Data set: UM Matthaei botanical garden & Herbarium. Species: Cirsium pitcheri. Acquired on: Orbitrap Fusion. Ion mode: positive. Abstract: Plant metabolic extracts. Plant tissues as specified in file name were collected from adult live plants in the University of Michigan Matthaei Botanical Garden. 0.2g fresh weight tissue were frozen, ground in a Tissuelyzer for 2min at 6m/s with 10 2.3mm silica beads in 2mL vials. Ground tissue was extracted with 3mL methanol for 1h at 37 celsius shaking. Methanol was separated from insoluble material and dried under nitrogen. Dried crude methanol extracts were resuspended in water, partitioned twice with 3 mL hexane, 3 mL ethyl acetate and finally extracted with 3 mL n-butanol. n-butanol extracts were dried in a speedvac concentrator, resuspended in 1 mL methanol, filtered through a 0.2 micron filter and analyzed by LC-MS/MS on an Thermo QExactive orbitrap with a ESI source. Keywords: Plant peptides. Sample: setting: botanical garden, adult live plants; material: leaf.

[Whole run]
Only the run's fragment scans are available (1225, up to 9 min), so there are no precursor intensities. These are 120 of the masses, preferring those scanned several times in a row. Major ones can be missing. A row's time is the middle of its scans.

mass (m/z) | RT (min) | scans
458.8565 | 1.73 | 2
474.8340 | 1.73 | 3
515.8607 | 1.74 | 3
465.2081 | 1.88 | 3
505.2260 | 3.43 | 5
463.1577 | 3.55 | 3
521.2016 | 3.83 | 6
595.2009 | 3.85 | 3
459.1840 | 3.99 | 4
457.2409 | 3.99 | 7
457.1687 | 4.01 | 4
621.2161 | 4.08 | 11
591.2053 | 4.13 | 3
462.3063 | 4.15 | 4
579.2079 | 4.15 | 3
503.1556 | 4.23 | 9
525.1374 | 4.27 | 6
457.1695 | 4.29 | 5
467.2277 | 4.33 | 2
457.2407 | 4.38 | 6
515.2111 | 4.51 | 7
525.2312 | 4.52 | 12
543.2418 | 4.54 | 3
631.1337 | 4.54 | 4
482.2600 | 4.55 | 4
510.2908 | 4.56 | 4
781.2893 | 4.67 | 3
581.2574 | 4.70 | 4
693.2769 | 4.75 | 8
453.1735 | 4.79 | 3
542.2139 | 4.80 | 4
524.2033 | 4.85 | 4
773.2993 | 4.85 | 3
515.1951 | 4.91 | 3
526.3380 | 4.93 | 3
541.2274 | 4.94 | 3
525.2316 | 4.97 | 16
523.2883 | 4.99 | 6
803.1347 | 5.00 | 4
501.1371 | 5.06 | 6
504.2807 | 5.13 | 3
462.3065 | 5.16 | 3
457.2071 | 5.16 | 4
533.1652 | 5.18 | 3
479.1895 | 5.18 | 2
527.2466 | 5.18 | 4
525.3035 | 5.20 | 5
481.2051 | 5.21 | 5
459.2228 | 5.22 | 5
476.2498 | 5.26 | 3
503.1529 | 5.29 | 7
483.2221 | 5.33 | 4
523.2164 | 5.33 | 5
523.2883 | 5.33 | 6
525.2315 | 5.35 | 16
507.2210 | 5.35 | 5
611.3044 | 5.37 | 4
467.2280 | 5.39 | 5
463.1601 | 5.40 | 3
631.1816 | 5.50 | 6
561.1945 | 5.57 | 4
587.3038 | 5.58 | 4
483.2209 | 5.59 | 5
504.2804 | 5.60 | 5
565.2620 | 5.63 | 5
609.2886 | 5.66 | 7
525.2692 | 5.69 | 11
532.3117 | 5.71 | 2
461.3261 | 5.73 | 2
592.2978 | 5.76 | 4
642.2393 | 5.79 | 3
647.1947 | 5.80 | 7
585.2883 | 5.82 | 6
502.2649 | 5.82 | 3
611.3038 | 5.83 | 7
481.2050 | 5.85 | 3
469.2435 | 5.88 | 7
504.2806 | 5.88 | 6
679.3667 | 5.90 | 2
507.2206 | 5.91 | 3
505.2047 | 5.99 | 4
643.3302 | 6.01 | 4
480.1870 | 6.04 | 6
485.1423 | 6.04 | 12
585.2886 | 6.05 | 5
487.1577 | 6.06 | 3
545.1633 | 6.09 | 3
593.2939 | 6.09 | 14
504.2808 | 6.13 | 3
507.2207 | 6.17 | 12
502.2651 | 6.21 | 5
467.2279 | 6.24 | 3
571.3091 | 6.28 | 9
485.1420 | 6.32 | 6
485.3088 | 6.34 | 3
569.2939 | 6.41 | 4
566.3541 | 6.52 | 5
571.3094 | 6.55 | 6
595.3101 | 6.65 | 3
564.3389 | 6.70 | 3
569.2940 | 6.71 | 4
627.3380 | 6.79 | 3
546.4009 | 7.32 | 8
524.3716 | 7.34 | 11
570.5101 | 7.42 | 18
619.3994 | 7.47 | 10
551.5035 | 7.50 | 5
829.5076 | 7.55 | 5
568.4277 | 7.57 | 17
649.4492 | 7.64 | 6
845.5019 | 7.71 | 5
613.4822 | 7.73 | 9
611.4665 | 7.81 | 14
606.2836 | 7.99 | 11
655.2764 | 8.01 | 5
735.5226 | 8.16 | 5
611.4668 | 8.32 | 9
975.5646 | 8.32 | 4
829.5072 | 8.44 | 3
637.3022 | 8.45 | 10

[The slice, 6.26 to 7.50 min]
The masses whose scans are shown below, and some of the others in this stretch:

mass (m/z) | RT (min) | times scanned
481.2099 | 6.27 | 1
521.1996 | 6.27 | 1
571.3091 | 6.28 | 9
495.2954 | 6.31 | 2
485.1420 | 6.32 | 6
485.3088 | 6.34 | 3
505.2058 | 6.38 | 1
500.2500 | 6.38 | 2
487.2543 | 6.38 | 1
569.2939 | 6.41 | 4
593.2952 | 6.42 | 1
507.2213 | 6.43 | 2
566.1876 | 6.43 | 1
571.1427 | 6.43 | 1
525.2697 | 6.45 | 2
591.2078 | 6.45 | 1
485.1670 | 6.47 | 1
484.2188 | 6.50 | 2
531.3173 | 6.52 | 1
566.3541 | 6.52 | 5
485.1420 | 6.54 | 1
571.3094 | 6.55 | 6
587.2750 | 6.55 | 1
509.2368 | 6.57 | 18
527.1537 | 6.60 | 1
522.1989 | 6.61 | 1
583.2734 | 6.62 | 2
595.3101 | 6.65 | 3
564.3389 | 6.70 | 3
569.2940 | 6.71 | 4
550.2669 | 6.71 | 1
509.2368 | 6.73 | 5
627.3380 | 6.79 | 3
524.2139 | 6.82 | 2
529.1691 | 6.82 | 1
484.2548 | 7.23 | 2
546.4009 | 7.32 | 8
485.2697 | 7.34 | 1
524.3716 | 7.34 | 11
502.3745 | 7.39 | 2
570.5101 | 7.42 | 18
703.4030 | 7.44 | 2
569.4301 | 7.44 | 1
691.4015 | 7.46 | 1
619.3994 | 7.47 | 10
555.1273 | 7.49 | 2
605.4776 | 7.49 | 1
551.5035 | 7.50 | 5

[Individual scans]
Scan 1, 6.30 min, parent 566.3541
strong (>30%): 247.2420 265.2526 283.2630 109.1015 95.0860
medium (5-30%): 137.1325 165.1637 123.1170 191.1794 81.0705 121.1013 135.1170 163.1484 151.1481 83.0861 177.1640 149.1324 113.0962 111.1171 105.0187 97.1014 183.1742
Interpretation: Ion C27H52NO11+, likely [M+NH4]+ of C27H48O11; structure open. Estimated probability 0.94.
Annotated peaks:
- 283.2630: C18H35O2+
- 265.2526: C18H33O+
- 247.2420: C18H31+
- 191.1794: C14H23+
- 183.1742: C12H23O+
- 177.1640: C13H21+
- 165.1637: C12H21+
- 163.1484: C12H19+
- 151.1481: C11H19+
- 149.1324: C11H17+
- 137.1325: C10H17+
- 135.1170: C10H15+
- 123.1170: C9H15+
- 121.1013: C9H13+
- 113.0962: C7H13O+
- 111.1171: C8H15+
- 109.1015: C8H13+
- 105.0187: C3H5O4+
- 97.1014: C7H13+
- 95.0860: C7H11+
- 83.0861: C6H11+
- 81.0705: C6H9+

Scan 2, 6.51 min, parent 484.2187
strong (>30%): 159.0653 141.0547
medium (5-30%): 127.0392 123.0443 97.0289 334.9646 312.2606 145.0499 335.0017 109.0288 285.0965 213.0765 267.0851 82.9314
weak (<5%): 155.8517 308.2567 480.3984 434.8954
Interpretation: Best ion formula, uncertain: C23H34NO10+. Estimated probability 0.69.
Annotated peaks:
- 285.0965: C13H17O7+
- 213.0765: C10H13O5+
- 159.0653: C7H11O4+
- 145.0499: C6H9O4+
- 141.0547: C7H9O3+
- 127.0392: C6H7O3+
- 123.0443: C7H7O2+
- 109.0288: C6H5O2+
- 97.0289: C5H5O2+

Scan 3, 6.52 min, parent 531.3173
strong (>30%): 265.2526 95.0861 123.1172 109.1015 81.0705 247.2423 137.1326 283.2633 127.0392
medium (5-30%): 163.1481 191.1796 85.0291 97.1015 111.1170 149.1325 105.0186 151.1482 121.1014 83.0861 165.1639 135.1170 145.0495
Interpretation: This mass peaks at the same time as that of scan 1, and together they fit one molecule, C27H48O11, as [M+NH4]+ there and [M+H-H2O]+ here. From this scan alone: Tentative formulas, best first: C27H47O10+ 0.76. Top candidate: [M+H]+ of C27H46O10. If C27H47O10+: peaks explained: 283.2633 C18H35O2+, 265.2526 C18H33O+, 247.2423 C18H31+, 191.1796 C14H23+, 165.1639 C12H21+, 163.1481 C12H19+, 151.1482 C11H19+, 149.1325 C11H17+, 145.0495 C6H9O4+, 137.1326 C10H17+, 135.1170 C10H15+, 127.0392 C6H7O3+, 123.1172 C9H15+, 121.1014 C9H13+, 111.1170 C8H15+, 109.1015 C8H13+, 105.0186 C3H5O4+, 97.1015 C7H13+, 95.0861 C7H11+, 85.0291 C4H5O2+, 83.0861 C6H11+, 81.0705 C6H9+. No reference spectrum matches.

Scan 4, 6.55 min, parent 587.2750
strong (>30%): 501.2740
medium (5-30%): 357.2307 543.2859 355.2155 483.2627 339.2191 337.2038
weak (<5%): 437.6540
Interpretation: Precursor loses CO2 to 543.2859, C3H2O3 to 501.2740. Tentative formulas, best first: C34H39N2O7+ 0.09. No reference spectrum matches.

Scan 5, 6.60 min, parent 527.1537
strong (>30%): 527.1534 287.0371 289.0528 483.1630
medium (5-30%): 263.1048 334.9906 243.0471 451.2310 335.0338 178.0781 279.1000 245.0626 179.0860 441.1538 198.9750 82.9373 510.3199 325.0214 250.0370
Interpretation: Precursor loses CO2 to 483.1630, C3H2O3 to 441.1538. No formula scored well. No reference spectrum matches.

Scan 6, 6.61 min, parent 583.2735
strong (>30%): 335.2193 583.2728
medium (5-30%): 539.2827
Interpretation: Precursor loses CO2 to 539.2827. Tentative formulas, best first: C27H44NaO12+ 0.35. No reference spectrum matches.

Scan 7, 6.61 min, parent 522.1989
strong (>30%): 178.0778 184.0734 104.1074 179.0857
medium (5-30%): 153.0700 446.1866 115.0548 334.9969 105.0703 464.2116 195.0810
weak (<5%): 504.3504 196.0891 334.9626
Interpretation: By mass alone: 115.0548 C9H7+, 105.0703 C8H9+, 104.1074 C5H14NO+. No formula scored well. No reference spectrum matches.

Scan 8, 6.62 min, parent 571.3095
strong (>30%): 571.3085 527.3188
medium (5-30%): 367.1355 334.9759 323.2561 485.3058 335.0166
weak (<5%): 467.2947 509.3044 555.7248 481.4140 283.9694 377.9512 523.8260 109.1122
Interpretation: This mass peaks at the same time as that of scan 1, and together they fit one molecule, C27H48O11, as [M+NH4]+ there and [M+Na]+ here. That would make the ion C27H48NaO11+.
Annotated peaks:
- 571.3085: C27H48NaO11+ (precursor)
- 527.3188: C26H48NaO9+
- 367.1355: C16H24NaO8+
- 323.2561: C18H36NaO3+

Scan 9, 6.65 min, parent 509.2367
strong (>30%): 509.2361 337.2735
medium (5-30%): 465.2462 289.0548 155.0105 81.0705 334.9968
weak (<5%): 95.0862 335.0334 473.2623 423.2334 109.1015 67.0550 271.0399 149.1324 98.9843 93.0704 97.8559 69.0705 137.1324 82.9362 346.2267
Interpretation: Ion C24H38NaO10+, likely [M+Na]+ of C24H38O10; structure open. A better scan would help confirm this. Estimated probability 0.92.
Annotated peaks:
- 509.2361: C24H38NaO10+ (precursor)
- 465.2462: C23H38NaO8+
- 337.2735: C21H37O3+
- 149.1324: C11H17+
- 137.1324: C10H17+
- 109.1015: C8H13+
- 95.0862: C7H11+
- 93.0704: C7H9+
- 81.0705: C6H9+
- 69.0705: C5H9+
- 67.0550: C5H7+

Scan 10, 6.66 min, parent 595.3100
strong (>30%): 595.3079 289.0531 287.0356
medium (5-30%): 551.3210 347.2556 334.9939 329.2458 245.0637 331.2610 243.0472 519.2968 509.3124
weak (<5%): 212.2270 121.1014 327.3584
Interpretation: Ion C29H48NaO11+, likely [M+Na]+ of C29H48O11; structure open. Estimated probability 0.95. Class: Prenol lipids.
Annotated peaks:
- 595.3079: C29H48NaO11+ (precursor)
- 551.3210: C28H48NaO9+
- 519.2968: C29H43O8+
- 509.3124: C28H45O8+
- 347.2556: C20H36NaO3+
- 331.2610: C20H36NaO2+
- 329.2458: C20H34NaO2+
- 289.0531: C9H14NaO9+
- 245.0637: C8H14NaO7+
- 243.0472: C8H12NaO7+
- 121.1014: C9H13+

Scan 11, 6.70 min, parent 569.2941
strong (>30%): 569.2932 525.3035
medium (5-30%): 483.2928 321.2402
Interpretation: Ion C27H46NaO11+, likely [M+Na]+ of C27H46O11; structure open. Estimated probability 0.92.
Annotated peaks:
- 569.2932: C27H46NaO11+ (precursor)
- 525.3035: C26H46NaO9+
- 483.2928: C24H44NaO8+
- 321.2402: C18H34NaO3+

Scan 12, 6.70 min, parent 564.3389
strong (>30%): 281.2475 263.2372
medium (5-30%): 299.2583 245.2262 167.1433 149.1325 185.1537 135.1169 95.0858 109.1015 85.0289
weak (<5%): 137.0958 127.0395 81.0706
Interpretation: Appears at about the same time as scan 11, and the two masses fit one molecule, C27H46O11, as [M+Na]+ there and [M+NH4]+ here. That would make the ion C27H50NO11+.
Annotated peaks:
- 299.2583: C18H35O3+
- 281.2475: C18H33O2+
- 263.2372: C18H31O+
- 245.2262: C18H29+
- 185.1537: C11H21O2+
- 167.1433: C11H19O+
- 149.1325: C11H17+
- 137.0958: C9H13O+
- 135.1169: C10H15+
- 127.0395: C6H7O3+
- 109.1015: C8H13+
- 95.0858: C7H11+
- 85.0289: C4H5O2+
- 81.0706: C6H9+

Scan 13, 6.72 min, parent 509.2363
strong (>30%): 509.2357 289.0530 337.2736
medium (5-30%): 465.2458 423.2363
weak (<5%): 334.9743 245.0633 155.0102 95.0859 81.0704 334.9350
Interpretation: Ion C24H38NaO10+, likely [M+Na]+ of C24H38O10; structure open. Estimated probability 0.97.
Annotated peaks:
- 509.2357: C24H38NaO10+ (precursor)
- 465.2458: C23H38NaO8+
- 423.2363: C21H36NaO7+
- 337.2736: C21H37O3+
- 289.0530: C9H14NaO9+
- 245.0633: C8H14NaO7+
- 95.0859: C7H11+
- 81.0704: C6H9+

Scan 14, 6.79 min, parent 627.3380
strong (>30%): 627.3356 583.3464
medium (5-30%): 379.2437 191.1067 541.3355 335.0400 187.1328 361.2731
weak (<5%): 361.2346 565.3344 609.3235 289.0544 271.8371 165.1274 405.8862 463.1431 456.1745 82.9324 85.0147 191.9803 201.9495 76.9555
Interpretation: Ion C30H52NaO12+, likely [M+Na]+ of C30H52O12; structure open. A better scan would help confirm this. Estimated probability 0.86.
Annotated peaks:
- 627.3356: C30H52NaO12+ (precursor)
- 609.3235: C30H50NaO11+
- 583.3464: C29H52NaO10+
- 565.3344: C29H50NaO9+
- 541.3355: C27H50NaO9+
- 361.2346: C20H34NaO4+
- 191.1067: C12H15O2+
- 187.1328: C10H19O3+
- 165.1274: C11H17O+

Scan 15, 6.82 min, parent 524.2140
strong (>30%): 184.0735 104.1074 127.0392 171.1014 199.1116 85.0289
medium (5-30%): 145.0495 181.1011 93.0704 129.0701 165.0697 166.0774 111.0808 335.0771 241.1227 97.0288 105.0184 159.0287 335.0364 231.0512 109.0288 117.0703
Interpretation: By mass alone: 129.0701 C10H9+, 127.0392 C6H7O3+, 117.0703 C9H9+, 111.0808 C7H11O+, 109.0288 C6H5O2+, 105.0184 C3H5O4+, 104.1074 C5H14NO+, 97.0288 C5H5O2+, 93.0704 C7H9+, 85.0289 C4H5O2+. Tentative formulas, best first: C25H34NO11+ 0.49. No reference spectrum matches.

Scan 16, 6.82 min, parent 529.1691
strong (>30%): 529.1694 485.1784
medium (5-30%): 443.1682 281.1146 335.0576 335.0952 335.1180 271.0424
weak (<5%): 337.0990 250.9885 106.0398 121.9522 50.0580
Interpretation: Best ion formula, uncertain: C25H30NaO11+. Estimated probability 0.64.
Annotated peaks:
- 529.1694: C25H30NaO11+ (precursor)
- 485.1784: C24H30NaO9+
- 443.1682: C22H28NaO8+
- 335.0952: C11H20NaO10+
- 335.0576: C10H16NaO11+
- 281.1146: C16H18NaO3+
- 271.0424: C9H12NaO8+

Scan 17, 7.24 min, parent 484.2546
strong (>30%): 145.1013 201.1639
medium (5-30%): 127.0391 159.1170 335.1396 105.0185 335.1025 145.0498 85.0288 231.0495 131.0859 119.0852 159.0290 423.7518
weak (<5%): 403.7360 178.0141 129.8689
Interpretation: Ion C24H38NO9+, likely [M+NH4]+ of C24H34O9; structure open. Estimated probability 0.96. Class: Prenol lipids.
Annotated peaks:
- 231.0495: C9H11O7+
- 201.1639: C15H21+
- 159.1170: C12H15+
- 159.0290: C6H7O5+
- 145.1013: C11H13+
- 145.0498: C6H9O4+
- 131.0859: C10H11+
- 127.0391: C6H7O3+
- 119.0852: C9H11+
- 105.0185: C3H5O4+
- 85.0288: C4H5O2+

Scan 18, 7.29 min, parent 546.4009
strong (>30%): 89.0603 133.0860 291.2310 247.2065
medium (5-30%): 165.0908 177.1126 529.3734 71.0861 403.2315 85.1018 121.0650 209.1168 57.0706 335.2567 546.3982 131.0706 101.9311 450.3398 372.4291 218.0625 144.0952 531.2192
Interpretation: Tentatively CCCCCCCCCc1ccc(OCCOCCOCCOCCOCCOCCOCCO)cc1 or a related isomer (C29H52O8, [M+NH4]+). Estimated probability 0.52. Class: Benzene and substituted derivatives.
Ranked candidates for C29H52O8 [M+NH4]+:
- CCCCCCCCCc1ccc(OCCOCCOCCOCCOCCOCCOCCO)cc1: 0.21
- CCCCCCC(C)(C)c1ccc(OCCOCCOCCOCCOCCOCCOCCO)cc1: 0.18
- something else: 0.61
Annotated peaks:
- 546.3982: C29H56NO8+ (precursor)
- 529.3734: C29H53O8+
- 403.2315: C20H35O8+
- 291.2310: C19H31O2+
- 247.2065: C17H27O+
- 209.1168: C12H17O3+
- 165.0908: C10H13O2+
- 131.0706: C6H11O3+
- 121.0650: C8H9O+
- 85.1018: C6H13+
- 71.0861: C5H11+
- 57.0706: C4H9+

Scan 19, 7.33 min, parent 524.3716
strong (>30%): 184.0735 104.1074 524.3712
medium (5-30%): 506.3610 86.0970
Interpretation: Level 3: LPC 18:0 | C26H54NO7P | [M+H]+.
Annotated peaks:
- 524.3712: C26H55NO7P+ (precursor)
- 506.3610: C26H53NO6P+
- 184.0735: C5H15NO4P+
- 104.1074: C5H14NO+
- 86.0970: C5H12N+

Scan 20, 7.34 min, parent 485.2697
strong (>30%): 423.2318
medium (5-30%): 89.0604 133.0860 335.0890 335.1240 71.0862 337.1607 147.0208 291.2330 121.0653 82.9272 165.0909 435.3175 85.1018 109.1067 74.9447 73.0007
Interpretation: By mass alone: 133.0860 C6H13O3+, 121.0653 C8H9O+, 89.0604 C4H9O2+, 85.1018 C6H13+, 71.0862 C5H11+. No formula scored well. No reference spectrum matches.

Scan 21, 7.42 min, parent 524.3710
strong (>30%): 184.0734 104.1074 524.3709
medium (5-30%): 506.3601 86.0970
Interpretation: LPC 18:0, C26H54NO7P, [M+H]+; lysophosphatidylcholine by its class-specific fragments. The spectrum gives chain length, not branching or attachment site.
Annotated peaks:
- 524.3709: C26H55NO7P+ (precursor)
- 506.3601: C26H53NO6P+
- 184.0734: C5H15NO4P+
- 104.1074: C5H14NO+
- 86.0970: C5H12N+

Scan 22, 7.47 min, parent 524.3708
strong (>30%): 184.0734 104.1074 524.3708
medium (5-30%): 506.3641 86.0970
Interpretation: Level 3: LPC 18:0 | C26H54NO7P | [M+H]+. Branching and the place of the chain on the backbone are not determined.
Annotated peaks:
- 524.3708: C26H55NO7P+ (precursor)
- 184.0734: C5H15NO4P+
- 104.1074: C5H14NO+
- 86.0970: C5H12N+

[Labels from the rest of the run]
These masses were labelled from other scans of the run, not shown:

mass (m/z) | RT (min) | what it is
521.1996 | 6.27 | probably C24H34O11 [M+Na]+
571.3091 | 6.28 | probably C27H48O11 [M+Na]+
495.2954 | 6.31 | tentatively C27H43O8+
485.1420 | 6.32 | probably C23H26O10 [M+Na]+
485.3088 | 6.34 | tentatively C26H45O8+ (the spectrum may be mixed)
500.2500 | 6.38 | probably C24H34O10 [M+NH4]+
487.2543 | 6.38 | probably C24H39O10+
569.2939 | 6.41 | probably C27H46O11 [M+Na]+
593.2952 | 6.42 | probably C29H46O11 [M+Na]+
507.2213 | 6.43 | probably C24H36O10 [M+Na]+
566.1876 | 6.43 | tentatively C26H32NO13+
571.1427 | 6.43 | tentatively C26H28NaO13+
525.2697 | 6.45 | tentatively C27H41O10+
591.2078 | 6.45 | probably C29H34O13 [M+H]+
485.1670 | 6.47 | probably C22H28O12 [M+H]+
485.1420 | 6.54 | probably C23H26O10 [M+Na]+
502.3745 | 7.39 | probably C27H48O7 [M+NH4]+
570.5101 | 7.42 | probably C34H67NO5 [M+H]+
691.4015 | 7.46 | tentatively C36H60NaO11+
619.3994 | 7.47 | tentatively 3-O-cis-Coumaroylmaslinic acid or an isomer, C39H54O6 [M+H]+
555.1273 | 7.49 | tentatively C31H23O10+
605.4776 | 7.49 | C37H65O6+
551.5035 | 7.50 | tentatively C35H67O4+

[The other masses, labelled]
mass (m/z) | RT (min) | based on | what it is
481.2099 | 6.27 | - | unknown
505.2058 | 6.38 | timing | probably [M+Na]+ of the molecule that gives 500.2500 (C24H34O10)
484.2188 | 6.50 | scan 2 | tentatively C23H34NO10+
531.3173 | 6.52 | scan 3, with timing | probably [M+H-H2O]+ of the molecule that gives 566.3541 (C27H48O11)
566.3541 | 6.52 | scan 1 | probably C27H48O11 [M+NH4]+
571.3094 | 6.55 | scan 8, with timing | probably [M+Na]+ of the molecule that gives 566.3541 (C27H48O11)
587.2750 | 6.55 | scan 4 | unknown
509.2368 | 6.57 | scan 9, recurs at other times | probably C24H38O10 [M+Na]+ (perhaps background, or a peak's tail)
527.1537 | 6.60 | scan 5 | unknown
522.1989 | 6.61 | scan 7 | unknown
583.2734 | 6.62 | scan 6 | unknown
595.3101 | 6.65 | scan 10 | probably C29H48O11 [M+Na]+
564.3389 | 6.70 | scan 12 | probably C27H46O11 [M+NH4]+
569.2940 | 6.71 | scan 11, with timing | probably [M+Na]+ of the molecule that gives 564.3389 (C27H46O11)
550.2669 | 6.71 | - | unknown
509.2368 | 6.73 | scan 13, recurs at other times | probably C24H38O10 [M+Na]+ (perhaps background, or a peak's tail)
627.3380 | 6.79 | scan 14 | probably C30H52O12 [M+Na]+
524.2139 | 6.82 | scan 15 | unknown
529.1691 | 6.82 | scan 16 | tentatively C25H30NaO11+
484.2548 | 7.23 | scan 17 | probably C24H34O9 [M+NH4]+
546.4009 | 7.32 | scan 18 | tentatively CCCCCCCCCc1ccc(OCCOCCOCCOCCOCCOCCOCCO)cc1 or an isomer, C29H52O8 [M+NH4]+, usually a lab contaminant
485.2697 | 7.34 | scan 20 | unknown
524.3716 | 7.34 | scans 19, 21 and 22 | LPC 18:0, C26H54NO7P [M+H]+
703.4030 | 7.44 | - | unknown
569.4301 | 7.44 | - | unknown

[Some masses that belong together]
- At 6.38 min, 2 masses probably come from one molecule, C24H34O10: 500.2500 [M+NH4]+ and 505.2058 [M+Na]+.
- At 6.52 min, 3 masses probably come from one molecule, C27H48O11: 566.3541 [M+NH4]+, 571.3094 [M+Na]+ and 531.3173 [M+H-H2O]+.
- At 6.70 min, 2 masses probably come from one molecule, C27H46O11: 564.3389 [M+NH4]+ and 569.2940 [M+Na]+.